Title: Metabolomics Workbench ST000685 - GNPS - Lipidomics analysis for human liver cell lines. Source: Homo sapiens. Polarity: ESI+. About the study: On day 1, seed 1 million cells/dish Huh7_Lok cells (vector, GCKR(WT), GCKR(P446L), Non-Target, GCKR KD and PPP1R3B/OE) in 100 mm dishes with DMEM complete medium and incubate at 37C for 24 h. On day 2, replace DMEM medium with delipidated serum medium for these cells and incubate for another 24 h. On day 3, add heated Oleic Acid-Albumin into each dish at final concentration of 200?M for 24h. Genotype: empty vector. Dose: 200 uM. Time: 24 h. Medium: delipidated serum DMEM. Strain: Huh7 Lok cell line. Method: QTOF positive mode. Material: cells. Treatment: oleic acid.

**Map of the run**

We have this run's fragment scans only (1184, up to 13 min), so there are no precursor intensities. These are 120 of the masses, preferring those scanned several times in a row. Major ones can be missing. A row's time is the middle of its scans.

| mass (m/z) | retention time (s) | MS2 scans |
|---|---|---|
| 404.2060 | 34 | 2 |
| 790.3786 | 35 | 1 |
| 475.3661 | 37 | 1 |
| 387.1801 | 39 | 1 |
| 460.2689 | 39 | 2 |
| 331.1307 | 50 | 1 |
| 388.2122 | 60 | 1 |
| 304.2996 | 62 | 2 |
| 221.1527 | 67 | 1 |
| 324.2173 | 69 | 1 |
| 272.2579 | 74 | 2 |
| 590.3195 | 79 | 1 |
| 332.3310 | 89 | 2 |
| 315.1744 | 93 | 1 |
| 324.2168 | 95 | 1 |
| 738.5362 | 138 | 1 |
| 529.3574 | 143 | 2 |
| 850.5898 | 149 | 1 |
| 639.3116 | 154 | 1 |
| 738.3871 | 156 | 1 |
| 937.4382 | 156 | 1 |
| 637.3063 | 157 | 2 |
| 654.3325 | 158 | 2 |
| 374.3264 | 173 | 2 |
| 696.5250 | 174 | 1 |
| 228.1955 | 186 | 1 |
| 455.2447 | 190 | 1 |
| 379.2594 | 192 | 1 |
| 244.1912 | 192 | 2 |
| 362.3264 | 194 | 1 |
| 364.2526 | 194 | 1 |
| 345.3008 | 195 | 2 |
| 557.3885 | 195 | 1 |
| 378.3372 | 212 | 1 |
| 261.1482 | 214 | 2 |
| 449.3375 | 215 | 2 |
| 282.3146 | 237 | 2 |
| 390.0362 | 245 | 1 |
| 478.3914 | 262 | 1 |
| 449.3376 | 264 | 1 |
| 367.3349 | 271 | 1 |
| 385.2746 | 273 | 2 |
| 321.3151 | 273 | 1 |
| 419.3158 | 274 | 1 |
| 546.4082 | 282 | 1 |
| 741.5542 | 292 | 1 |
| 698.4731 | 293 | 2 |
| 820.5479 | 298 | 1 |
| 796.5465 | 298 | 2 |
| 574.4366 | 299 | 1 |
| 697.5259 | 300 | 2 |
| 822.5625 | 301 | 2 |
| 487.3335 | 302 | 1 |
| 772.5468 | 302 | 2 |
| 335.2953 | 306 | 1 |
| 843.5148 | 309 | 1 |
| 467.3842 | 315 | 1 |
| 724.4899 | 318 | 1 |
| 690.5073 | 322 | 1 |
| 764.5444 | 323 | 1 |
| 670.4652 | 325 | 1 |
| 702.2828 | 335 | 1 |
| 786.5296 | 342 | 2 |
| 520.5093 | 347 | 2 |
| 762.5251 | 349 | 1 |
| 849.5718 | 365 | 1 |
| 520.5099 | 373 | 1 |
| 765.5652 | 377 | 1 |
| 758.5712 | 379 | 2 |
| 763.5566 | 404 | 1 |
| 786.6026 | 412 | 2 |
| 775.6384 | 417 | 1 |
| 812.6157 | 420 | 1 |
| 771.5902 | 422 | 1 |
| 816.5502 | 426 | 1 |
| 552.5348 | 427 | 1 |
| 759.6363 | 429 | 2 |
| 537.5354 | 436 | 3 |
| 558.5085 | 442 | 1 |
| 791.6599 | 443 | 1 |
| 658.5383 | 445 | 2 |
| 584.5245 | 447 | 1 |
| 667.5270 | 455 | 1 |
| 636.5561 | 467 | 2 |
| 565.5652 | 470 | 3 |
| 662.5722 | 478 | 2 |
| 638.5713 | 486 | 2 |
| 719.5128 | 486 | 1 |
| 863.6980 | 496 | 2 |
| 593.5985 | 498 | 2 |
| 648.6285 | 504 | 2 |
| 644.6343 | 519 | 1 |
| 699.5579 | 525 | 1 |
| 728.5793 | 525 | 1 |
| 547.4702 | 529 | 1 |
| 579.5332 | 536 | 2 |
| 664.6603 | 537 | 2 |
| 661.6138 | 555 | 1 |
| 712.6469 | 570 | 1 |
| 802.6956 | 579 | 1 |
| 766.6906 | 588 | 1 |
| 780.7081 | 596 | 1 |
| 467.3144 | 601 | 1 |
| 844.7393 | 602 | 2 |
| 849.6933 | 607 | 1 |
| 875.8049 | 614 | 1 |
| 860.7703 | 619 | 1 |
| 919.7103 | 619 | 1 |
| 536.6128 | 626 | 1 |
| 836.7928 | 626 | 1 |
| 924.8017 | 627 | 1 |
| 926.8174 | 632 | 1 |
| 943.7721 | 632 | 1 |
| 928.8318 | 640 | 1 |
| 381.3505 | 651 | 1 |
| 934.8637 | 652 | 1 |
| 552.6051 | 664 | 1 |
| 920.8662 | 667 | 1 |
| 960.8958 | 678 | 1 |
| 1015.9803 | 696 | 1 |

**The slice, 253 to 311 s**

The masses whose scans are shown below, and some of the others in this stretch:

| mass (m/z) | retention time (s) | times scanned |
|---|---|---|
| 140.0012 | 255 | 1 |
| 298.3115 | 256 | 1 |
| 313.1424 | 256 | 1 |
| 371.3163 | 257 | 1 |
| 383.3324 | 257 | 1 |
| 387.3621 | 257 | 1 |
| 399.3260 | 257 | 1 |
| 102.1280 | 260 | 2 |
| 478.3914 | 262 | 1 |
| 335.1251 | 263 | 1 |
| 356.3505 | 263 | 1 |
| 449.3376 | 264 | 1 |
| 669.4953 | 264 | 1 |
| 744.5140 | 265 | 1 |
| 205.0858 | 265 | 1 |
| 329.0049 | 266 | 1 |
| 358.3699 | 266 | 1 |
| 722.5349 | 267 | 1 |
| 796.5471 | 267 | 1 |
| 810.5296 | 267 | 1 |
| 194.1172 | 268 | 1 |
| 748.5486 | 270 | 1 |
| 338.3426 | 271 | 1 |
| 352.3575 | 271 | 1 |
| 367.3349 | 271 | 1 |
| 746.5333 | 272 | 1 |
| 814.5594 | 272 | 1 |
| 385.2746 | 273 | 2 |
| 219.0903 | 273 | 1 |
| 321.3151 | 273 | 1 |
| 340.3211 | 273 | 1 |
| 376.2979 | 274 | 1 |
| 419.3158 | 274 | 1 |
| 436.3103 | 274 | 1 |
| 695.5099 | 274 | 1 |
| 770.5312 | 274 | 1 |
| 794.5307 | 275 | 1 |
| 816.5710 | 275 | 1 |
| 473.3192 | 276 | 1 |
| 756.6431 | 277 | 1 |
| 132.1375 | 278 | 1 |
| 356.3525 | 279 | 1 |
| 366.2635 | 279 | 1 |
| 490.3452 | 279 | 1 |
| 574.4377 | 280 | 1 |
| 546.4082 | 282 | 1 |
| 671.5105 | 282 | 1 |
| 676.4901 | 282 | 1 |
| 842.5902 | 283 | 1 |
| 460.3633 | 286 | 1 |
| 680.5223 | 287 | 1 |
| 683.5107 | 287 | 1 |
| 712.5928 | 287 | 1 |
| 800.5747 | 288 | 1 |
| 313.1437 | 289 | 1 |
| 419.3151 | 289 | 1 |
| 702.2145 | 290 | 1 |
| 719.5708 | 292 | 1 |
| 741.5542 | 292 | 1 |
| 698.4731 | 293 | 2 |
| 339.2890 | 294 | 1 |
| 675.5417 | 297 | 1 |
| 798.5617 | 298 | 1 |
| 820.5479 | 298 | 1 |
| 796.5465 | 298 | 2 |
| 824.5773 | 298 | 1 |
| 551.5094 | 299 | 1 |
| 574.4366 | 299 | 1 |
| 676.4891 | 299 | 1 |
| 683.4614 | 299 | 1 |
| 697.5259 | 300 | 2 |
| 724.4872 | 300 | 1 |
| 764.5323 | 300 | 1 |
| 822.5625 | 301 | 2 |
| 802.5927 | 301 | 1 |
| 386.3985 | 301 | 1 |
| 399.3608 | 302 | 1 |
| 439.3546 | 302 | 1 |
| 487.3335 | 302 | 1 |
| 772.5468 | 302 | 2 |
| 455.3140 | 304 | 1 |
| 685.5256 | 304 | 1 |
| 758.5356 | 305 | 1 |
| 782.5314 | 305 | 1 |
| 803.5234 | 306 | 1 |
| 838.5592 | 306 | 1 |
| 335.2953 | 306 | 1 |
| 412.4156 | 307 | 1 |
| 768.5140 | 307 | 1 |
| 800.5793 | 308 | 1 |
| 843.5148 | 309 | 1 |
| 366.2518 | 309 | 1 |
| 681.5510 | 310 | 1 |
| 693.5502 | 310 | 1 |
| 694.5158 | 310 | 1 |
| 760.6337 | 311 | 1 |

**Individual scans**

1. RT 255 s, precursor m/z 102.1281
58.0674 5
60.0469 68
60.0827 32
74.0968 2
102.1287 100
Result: Tentative composition C6H16N+.

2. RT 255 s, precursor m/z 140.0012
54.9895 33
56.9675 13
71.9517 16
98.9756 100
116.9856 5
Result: Likely inorganic or metal-containing ion.

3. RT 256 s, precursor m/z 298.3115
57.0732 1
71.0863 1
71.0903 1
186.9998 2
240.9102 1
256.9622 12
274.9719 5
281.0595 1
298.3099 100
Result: Tentative composition C19H40NO+. This scan alone may not settle the call.

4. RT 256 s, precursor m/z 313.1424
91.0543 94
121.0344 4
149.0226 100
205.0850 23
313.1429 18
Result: [M+H]+ of C19H20O4; a weak lead is Benzyl butyl phthalate, CCCCOC(=O)c1ccccc1C(=O)OCc1ccccc1 or something close to it.
Fragment ions: 91.0543 = C7H7+; 149.0226 = C8H5O3+; 205.0850 = C12H13O3+; 313.1429 = C19H21O4+ (precursor)

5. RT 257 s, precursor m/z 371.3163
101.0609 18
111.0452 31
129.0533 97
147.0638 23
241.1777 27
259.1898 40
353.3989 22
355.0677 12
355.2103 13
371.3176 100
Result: Composition C22H43O4+; not identified further. This scan alone may not settle the call.

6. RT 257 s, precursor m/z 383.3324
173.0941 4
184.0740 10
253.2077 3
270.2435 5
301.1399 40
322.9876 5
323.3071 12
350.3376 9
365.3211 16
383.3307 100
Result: Tentative composition C27H43O+. This scan alone may not settle the call.

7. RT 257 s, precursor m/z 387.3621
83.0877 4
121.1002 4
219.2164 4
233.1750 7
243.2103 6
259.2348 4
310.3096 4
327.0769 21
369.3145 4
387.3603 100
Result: Tentative composition C27H47O+.

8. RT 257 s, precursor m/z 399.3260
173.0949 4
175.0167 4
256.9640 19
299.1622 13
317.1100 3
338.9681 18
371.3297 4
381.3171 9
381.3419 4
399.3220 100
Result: Losses from the precursor: CO to 371.3297. No confident formula. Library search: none.

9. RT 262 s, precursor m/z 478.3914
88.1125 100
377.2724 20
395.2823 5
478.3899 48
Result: Fragments with one fitting formula: 88.1125 C5H14N+. Tentative formulas, best first: C26H56NO4S+ 0.12. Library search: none.

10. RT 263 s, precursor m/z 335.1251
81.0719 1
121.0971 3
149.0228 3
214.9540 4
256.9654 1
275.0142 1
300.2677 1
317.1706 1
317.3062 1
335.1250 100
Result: Composition C19H20NaO4+; not identified further. Another ion of the same compound would help confirm this.

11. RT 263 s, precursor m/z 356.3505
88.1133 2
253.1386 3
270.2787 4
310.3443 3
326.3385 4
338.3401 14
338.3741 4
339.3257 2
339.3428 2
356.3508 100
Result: Tentative composition C22H46NO2+.

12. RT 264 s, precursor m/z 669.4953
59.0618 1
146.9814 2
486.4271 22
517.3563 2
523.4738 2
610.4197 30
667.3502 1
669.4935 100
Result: Tentatively the lipid SM 30:1;O2 (C35H71N2O6P, [M+Na]+).
Fragment ions: 146.9814 = C2H5NaO4P+; 610.4197 = C32H62NNaO6P+; 669.4935 = C35H71N2NaO6P+ (precursor)

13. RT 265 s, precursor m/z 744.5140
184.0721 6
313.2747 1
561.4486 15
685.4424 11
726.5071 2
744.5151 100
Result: Tentatively the lipid PC 30:0;O (C38H76NO9P, [M+Na]+). Another ion of the same compound would help confirm this.
Fragment ions: 313.2747 = C19H37O3+; 685.4424 = C35H67NaO9P+; 726.5071 = C38H74NNaO8P+; 744.5151 = C38H76NNaO9P+ (precursor)

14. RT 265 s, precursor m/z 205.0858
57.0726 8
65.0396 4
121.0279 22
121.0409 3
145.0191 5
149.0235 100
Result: [M+H-H2O]+ of C12H14O4; probably Monobutyl phthalate, CCCCOC(=O)c1ccccc1C(=O)O or a near isomer.
Fragment ions: 121.0279 = C7H5O2+; 149.0235 = C8H5O3+
Chance of each structure for C12H14O4 [M+H-H2O]+: Monobutyl phthalate, CCCCOC(=O)c1ccccc1C(=O)O 0.41; other 0.59

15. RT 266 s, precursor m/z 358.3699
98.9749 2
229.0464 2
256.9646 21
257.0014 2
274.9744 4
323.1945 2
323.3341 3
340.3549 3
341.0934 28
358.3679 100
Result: Tentative composition C22H48NO2+.

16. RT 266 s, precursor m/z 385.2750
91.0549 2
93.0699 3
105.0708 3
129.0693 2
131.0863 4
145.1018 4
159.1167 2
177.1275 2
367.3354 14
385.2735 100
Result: Fragments with one fitting formula: 159.1167 C12H15+, 145.1018 C11H13+, 129.0693 C10H9+, 93.0699 C7H9+, 91.0549 C7H7+. Possible markers: 91.0549 (benzyl or tropylium). No confident formula. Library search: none.

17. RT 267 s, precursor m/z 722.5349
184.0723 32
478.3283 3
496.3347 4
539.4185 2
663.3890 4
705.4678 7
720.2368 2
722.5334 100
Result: Appears at about the same time as scan 13, and the two masses fit one molecule, C38H76NO9P, as [M+Na]+ there and [M+H]+ here. Tentatively the lipid PC 30:0;O (C38H76NO9P, [M+H]+).
Fragment ions: 184.0723 = C5H15NO4P+; 478.3283 = C24H49NO6P+; 722.5334 = C38H77NO9P+ (precursor)

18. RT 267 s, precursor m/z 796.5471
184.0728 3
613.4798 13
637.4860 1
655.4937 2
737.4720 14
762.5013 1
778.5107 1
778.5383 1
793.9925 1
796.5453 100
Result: [M+Na]+ of PC 34:2;O, C42H80NO9P.
Fragment ions: 737.4720 = C39H71NaO9P+; 778.5383 = C42H78NNaO8P+; 796.5453 = C42H80NNaO9P+ (precursor)

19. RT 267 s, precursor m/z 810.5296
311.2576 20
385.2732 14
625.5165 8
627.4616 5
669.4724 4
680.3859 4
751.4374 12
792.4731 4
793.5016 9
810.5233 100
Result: Lipid: PS 38:5 (C44H76NO10P, [M+H]+).
Fragment ions: 311.2576 = C19H35O3+; 385.2732 = C25H37O3+; 793.5016 = C44H74O10P+; 810.5233 = C44H77NO10P+ (precursor)

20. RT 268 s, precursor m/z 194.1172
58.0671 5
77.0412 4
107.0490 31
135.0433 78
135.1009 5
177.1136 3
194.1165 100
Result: [M]+ of C11H16NO2; a weak lead is (4-carboxyphenyl)methyl-trimethylazanium, C[N+](C)(C)Cc1ccc(C(=O)O)cc1 or something close to it.
Fragment ions: 107.0490 = C7H7O+; 135.0433 = C8H7O2+; 194.1165 = C11H16NO2+ (precursor)
Chance of each structure for C11H16NO2 [M]+: (4-carboxyphenyl)methyl-trimethylazanium, C[N+](C)(C)Cc1ccc(C(=O)O)cc1 0.34; (3-carboxyphenyl)methyl-trimethylazanium, C[N+](C)(C)Cc1cccc(C(=O)O)c1 0.06; other 0.60

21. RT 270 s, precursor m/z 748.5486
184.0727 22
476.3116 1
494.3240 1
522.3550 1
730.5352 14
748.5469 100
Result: Tentative composition C40H79NO9P+.
Fragment ions: 184.0727 = C5H15NO4P+; 494.3240 = C24H49NO7P+; 730.5352 = C40H77NO8P+; 748.5469 = C40H79NO9P+ (precursor)

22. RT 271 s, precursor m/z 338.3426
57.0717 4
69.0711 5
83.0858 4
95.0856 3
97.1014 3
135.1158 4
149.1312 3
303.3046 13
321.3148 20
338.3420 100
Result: Composition C22H44NO+; not identified further.
Fragment ions: 83.0858 = C6H11+; 95.0856 = C7H11+; 97.1014 = C7H13+; 135.1158 = C10H15+; 303.3046 = C22H39+; 321.3148 = C22H41O+; 338.3420 = C22H44NO+ (precursor)

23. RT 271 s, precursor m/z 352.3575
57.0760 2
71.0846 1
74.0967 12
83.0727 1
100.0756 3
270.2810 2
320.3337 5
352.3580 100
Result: Tentative composition C23H46NO+.
Fragment ions: 71.0846 = C5H11+; 74.0967 = C4H12N+; 100.0756 = C5H10NO+; 352.3580 = C23H46NO+ (precursor)

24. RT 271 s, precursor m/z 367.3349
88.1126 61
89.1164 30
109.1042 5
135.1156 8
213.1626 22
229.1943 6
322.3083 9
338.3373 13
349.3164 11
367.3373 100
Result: Tentative composition C27H43+. This scan alone may not settle the call.

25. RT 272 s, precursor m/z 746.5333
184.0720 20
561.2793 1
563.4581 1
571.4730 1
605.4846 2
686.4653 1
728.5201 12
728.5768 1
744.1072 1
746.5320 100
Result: Tentatively the lipid PC 32:2;O (C40H76NO9P, [M+H]+).
Fragment ions: 184.0720 = C5H15NO4P+; 563.4581 = C35H64O3P+; 571.4730 = C37H63O4+; 728.5201 = C40H75NO8P+; 746.5320 = C40H77NO9P+ (precursor)

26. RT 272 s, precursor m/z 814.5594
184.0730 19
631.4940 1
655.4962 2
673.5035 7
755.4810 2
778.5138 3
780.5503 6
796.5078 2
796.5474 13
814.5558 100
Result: Tentative composition C44H81NO10P+.
Fragment ions: 184.0730 = C5H15NO4P+; 631.4940 = C39H67O6+; 655.4962 = C41H67O6+; 755.4810 = C41H72O10P+; 778.5138 = C44H75O9P+•; 796.5474 = C44H79NO9P+; 814.5558 = C44H81NO10P+ (precursor)

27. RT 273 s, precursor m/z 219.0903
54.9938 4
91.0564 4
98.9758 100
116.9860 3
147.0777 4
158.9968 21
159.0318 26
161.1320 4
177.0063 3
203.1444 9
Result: Likely metal adduct ion.

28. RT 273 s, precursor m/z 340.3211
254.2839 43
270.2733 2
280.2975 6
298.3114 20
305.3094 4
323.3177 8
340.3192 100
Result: Tentative composition C21H42NO2+.
Fragment ions: 254.2839 = C17H36N+; 298.3114 = C19H40NO+; 340.3192 = C21H42NO2+ (precursor)

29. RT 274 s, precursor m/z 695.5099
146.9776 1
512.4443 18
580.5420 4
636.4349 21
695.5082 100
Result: Likely formula C37H73N2O6P ([M+Na]+, ion C37H73N2NaO6P+).
Fragment ions: 636.4349 = C34H64NNaO6P+; 695.5082 = C37H73N2NaO6P+ (precursor)

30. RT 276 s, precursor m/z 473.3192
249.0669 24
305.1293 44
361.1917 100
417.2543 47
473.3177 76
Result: Likely formula C29H45O3P ([M+H]+, ion C29H46O3P+).
Fragment ions: 249.0669 = C13H14O3P+; 305.1293 = C17H22O3P+; 361.1917 = C21H30O3P+; 417.2543 = C25H38O3P+; 473.3177 = C29H46O3P+ (precursor)
Chance of each structure for C29H45O3P [M+H]+: CC(C)(C)c1ccc(OP(C)(=O)Oc2ccc(C(C)(C)C)cc2C(C)(C)C)c(C(C)(C)C)c1 0.25; bis(2,4-ditert-butylphenyl) methyl phosphite, COP(Oc1ccc(C(C)(C)C)cc1C(C)(C)C)Oc1ccc(C(C)(C)C)cc1C(C)(C)C 0.14; Cc1cc(C(C)(C)C)c(OP(O)Oc2ccc(C(C)(C)C)cc2C(C)(C)C)c(C(C)(C)C)c1 0.11; other 0.50

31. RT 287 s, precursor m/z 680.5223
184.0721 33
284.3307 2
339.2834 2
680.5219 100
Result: Tentative composition C36H75NO8P+.
Fragment ions: 184.0721 = C5H15NO4P+; 284.3307 = C19H42N+; 680.5219 = C36H75NO8P+ (precursor)

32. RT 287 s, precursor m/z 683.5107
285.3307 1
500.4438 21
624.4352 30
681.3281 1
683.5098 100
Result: Likely formula C36H73N2O6P ([M+Na]+, ion C36H73N2NaO6P+).
Fragment ions: 624.4352 = C33H64NNaO6P+; 683.5098 = C36H73N2NaO6P+ (precursor)

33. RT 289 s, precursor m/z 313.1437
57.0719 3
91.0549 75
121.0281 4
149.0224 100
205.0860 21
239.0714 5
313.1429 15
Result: Composition C19H21O4+; not identified further.
Fragment ions: 91.0549 = C7H7+; 121.0281 = C7H5O2+; 149.0224 = C8H5O3+; 205.0860 = C12H13O3+; 313.1429 = C19H21O4+ (precursor)

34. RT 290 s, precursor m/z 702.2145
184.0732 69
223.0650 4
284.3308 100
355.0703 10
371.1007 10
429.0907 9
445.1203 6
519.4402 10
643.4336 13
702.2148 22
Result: Likely siloxane background ion. This scan alone may not settle the call.

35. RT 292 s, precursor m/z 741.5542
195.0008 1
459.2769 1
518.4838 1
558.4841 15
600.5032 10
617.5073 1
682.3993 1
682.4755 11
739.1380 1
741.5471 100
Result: Likely formula C39H79N2O7P ([M+Na]+, ion C39H79N2NaO7P+).
Fragment ions: 682.4755 = C36H70NNaO7P+; 741.5471 = C39H79N2NaO7P+ (precursor)

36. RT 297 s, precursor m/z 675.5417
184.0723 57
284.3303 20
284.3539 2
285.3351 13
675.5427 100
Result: [M+H]+ of SM 32:1;O2, C37H75N2O6P (rule-based lipid annotation).
Fragment ions: 184.0723 = C5H15NO4P+; 284.3303 = C19H42N+; 675.5427 = C37H76N2O6P+ (precursor)

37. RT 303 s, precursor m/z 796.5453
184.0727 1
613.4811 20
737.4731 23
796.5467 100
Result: [M+Na]+ of PC 34:2;O, C42H80NO9P.
Fragment ions: 737.4731 = C39H71NaO9P+; 796.5467 = C42H80NNaO9P+ (precursor)

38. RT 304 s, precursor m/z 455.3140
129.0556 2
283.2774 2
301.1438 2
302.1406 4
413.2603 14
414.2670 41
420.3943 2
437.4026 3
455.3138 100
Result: Composition C27H44NaO4+; not identified further. Another ion of the same compound would help confirm this.

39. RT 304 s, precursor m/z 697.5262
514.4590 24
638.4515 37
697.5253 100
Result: Comes out with scan 36, and together they fit one molecule, C37H75N2O6P, as [M+H]+ there and [M+Na]+ here. [M+Na]+ of SM 32:1;O2, C37H75N2O6P.
Fragment ions: 638.4515 = C34H66NNaO6P+; 697.5253 = C37H75N2NaO6P+ (precursor)

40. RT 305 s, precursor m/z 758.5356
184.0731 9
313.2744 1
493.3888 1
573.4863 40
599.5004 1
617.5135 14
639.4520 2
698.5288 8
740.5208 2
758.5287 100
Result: Tentative composition C41H77NO9P+.
Fragment ions: 184.0731 = C5H15NO4P+; 573.4863 = C37H65O4+; 617.5135 = C39H69O5+; 639.4520 = C40H64O4P+; 740.5208 = C41H75NO8P+; 758.5287 = C41H77NO9P+ (precursor)

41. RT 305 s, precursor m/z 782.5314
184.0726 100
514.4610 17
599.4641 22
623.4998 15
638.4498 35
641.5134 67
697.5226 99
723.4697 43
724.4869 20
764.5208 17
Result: Losses from the precursor: H2O to 764.5208, C2H8NO4P to 641.5134. No confident formula. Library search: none.

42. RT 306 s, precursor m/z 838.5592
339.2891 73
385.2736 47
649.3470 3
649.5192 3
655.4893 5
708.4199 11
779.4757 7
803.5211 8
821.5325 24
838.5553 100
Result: Tentative composition C46H81NO10P+.
Fragment ions: 339.2891 = C21H39O3+; 385.2736 = C25H37O3+; 708.4199 = C38H63NO9P+; 803.5211 = C46H76O9P+; 821.5325 = C46H78O10P+; 838.5553 = C46H81NO10P+ (precursor)

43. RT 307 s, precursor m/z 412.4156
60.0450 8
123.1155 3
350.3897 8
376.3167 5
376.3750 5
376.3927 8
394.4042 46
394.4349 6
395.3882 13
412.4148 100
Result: Likely formula C26H53NO2 ([M+H]+, ion C26H54NO2+).
Fragment ions: 60.0450 = C2H6NO+; 376.3927 = C26H50N+; 394.4042 = C26H52NO+; 395.3882 = C26H51O2+; 412.4148 = C26H54NO2+ (precursor)
Chance of each structure for C26H53NO2 [M+H]+: C8 Ceramine (d18:1/8:0), CCCCCCCCCCCCCC=CC(O)C(CO)NCCCCCCCC 0.08; 2-(2-hydroxyethylamino)tetracos-3-en-1-ol, CCCCCCCCCCCCCCCCCCCCC=CC(CO)NCCO 0.03; other 0.89

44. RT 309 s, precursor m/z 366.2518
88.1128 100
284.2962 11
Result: Fragments with one fitting formula: 88.1128 C5H14N+. Tentative formulas, best first: C23H32N3O+ 0.11. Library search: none.

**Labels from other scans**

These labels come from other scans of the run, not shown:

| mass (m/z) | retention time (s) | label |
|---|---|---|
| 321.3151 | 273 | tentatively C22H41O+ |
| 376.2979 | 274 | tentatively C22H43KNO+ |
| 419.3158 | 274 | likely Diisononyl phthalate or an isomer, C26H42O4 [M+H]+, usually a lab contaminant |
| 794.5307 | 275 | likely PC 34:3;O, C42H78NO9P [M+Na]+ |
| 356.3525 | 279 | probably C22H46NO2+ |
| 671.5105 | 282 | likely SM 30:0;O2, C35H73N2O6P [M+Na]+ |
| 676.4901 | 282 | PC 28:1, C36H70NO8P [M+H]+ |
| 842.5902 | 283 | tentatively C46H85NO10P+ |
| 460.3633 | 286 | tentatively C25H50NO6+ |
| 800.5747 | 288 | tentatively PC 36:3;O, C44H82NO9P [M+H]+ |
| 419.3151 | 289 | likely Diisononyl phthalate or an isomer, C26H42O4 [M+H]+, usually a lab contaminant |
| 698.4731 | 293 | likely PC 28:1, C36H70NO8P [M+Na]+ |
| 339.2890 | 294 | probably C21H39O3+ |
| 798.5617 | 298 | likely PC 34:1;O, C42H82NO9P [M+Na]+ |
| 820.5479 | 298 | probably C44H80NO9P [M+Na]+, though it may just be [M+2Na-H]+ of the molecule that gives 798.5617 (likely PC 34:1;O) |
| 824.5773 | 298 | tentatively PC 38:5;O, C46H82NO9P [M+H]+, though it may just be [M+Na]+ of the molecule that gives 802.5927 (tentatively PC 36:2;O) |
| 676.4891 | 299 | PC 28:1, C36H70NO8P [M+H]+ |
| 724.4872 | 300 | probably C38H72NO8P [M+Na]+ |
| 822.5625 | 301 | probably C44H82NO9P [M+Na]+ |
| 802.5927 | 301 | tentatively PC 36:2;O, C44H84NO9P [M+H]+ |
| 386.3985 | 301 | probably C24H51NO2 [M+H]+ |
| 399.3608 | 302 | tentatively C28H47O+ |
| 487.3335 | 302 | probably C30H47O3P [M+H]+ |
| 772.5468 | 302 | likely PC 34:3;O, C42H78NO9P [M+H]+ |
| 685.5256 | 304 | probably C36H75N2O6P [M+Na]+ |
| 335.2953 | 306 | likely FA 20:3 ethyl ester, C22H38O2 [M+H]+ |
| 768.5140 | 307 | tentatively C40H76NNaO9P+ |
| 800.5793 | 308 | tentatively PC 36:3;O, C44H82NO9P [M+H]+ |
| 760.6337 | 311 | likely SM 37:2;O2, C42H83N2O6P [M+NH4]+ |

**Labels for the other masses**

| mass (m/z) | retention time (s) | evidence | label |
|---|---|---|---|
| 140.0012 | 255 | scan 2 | probably an inorganic or metal-containing ion |
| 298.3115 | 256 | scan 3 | tentatively C19H40NO+ |
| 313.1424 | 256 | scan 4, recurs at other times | tentatively Benzyl butyl phthalate or an isomer, C19H20O4 [M+H]+, usually a lab contaminant (perhaps background, or a peak's tail) |
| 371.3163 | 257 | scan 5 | probably C22H43O4+ |
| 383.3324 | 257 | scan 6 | tentatively C27H43O+ |
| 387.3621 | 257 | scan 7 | tentatively C27H47O+ |
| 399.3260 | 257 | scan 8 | unknown |
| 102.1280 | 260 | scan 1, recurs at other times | tentatively C6H16N+ (perhaps background, or a peak's tail) |
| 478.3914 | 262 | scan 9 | unknown |
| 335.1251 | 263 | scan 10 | probably C19H20NaO4+ |
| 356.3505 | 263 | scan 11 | tentatively C22H46NO2+ |
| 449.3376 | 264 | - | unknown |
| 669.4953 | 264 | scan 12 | tentatively SM 30:1;O2, C35H71N2O6P [M+Na]+ |
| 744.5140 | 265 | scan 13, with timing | probably [M+Na]+ of the molecule that gives 722.5349 (tentatively PC 30:0;O) |
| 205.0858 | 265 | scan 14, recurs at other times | likely Monobutyl phthalate or an isomer, C12H14O4 [M+H-H2O]+, usually a lab contaminant (perhaps background, or a peak's tail) |
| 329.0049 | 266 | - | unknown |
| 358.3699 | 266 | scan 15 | tentatively C22H48NO2+ |
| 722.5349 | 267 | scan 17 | tentatively PC 30:0;O, C38H76NO9P [M+H]+ |
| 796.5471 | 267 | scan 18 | PC 34:2;O, C42H80NO9P [M+Na]+ |
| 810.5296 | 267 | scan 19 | PS 38:5, C44H76NO10P [M+H]+ |
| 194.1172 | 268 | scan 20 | tentatively (4-carboxyphenyl)methyl-trimethylazanium or an isomer, C11H16NO2 [M]+, usually a lab contaminant |
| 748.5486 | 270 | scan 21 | tentatively C40H79NO9P+ |
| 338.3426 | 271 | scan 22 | C22H44NO+ |
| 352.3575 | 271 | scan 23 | tentatively C23H46NO+ |
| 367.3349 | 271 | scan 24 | tentatively C27H43+ |
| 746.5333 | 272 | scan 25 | tentatively PC 32:2;O, C40H76NO9P [M+H]+ |
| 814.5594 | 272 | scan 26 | tentatively C44H81NO10P+ |
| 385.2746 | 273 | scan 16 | unknown |
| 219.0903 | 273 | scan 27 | probably a metal adduct ion |
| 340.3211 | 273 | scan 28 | tentatively C21H42NO2+ |
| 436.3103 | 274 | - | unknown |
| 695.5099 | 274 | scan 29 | probably C37H73N2O6P [M+Na]+ |
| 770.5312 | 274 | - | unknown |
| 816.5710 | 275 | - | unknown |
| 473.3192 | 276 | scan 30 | probably C29H45O3P [M+H]+ |
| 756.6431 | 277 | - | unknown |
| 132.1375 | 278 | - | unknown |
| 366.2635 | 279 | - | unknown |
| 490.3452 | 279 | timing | probably [M+NH4]+ of the molecule that gives 473.3192 (C29H45O3P) |
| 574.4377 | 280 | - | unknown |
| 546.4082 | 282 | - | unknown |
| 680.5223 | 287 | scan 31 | tentatively C36H75NO8P+ |
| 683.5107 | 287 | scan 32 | probably C36H73N2O6P [M+Na]+ |
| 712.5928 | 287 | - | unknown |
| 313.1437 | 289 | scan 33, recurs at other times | C19H21O4+ (perhaps background, or a peak's tail) |
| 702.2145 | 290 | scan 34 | probably a siloxane background ion |
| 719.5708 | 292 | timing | probably [M+H]+ of the molecule that gives 741.5542 (C39H79N2O7P) |
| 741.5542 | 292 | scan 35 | probably C39H79N2O7P [M+Na]+ |
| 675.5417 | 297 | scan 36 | SM 32:1;O2, C37H75N2O6P [M+H]+ |
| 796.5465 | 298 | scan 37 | PC 34:2;O, C42H80NO9P [M+Na]+ |
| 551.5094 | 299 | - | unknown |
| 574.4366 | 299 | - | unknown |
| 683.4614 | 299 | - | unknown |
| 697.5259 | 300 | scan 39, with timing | probably [M+Na]+ of the molecule that gives 675.5417 (SM 32:1;O2) |
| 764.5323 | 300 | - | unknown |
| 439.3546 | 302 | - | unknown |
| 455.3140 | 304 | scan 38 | probably C27H44NaO4+ |
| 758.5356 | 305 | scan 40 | tentatively C41H77NO9P+ |
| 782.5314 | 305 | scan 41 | unknown |
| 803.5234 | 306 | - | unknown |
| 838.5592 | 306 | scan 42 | tentatively C46H81NO10P+ |
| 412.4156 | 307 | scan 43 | probably C26H53NO2 [M+H]+ |
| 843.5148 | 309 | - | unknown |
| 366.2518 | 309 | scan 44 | unknown |
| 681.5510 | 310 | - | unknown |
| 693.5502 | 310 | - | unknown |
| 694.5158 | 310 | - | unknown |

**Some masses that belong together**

- At 267 s, 2 masses probably come from one molecule, tentatively PC 30:0;O (C38H76NO9P): 722.5349 [M+H]+ and 744.5140 [M+Na]+.
- At 276 s, 2 masses probably come from one molecule, C29H45O3P: 473.3192 [M+H]+ and 490.3452 [M+NH4]+.
- At 292 s, 2 masses probably come from one molecule, C39H79N2O7P: 741.5542 [M+Na]+ and 719.5708 [M+H]+.
- At 297 s, 2 masses probably come from one molecule, SM 32:1;O2 (C37H75N2O6P): 675.5417 [M+H]+ and 697.5259 [M+Na]+.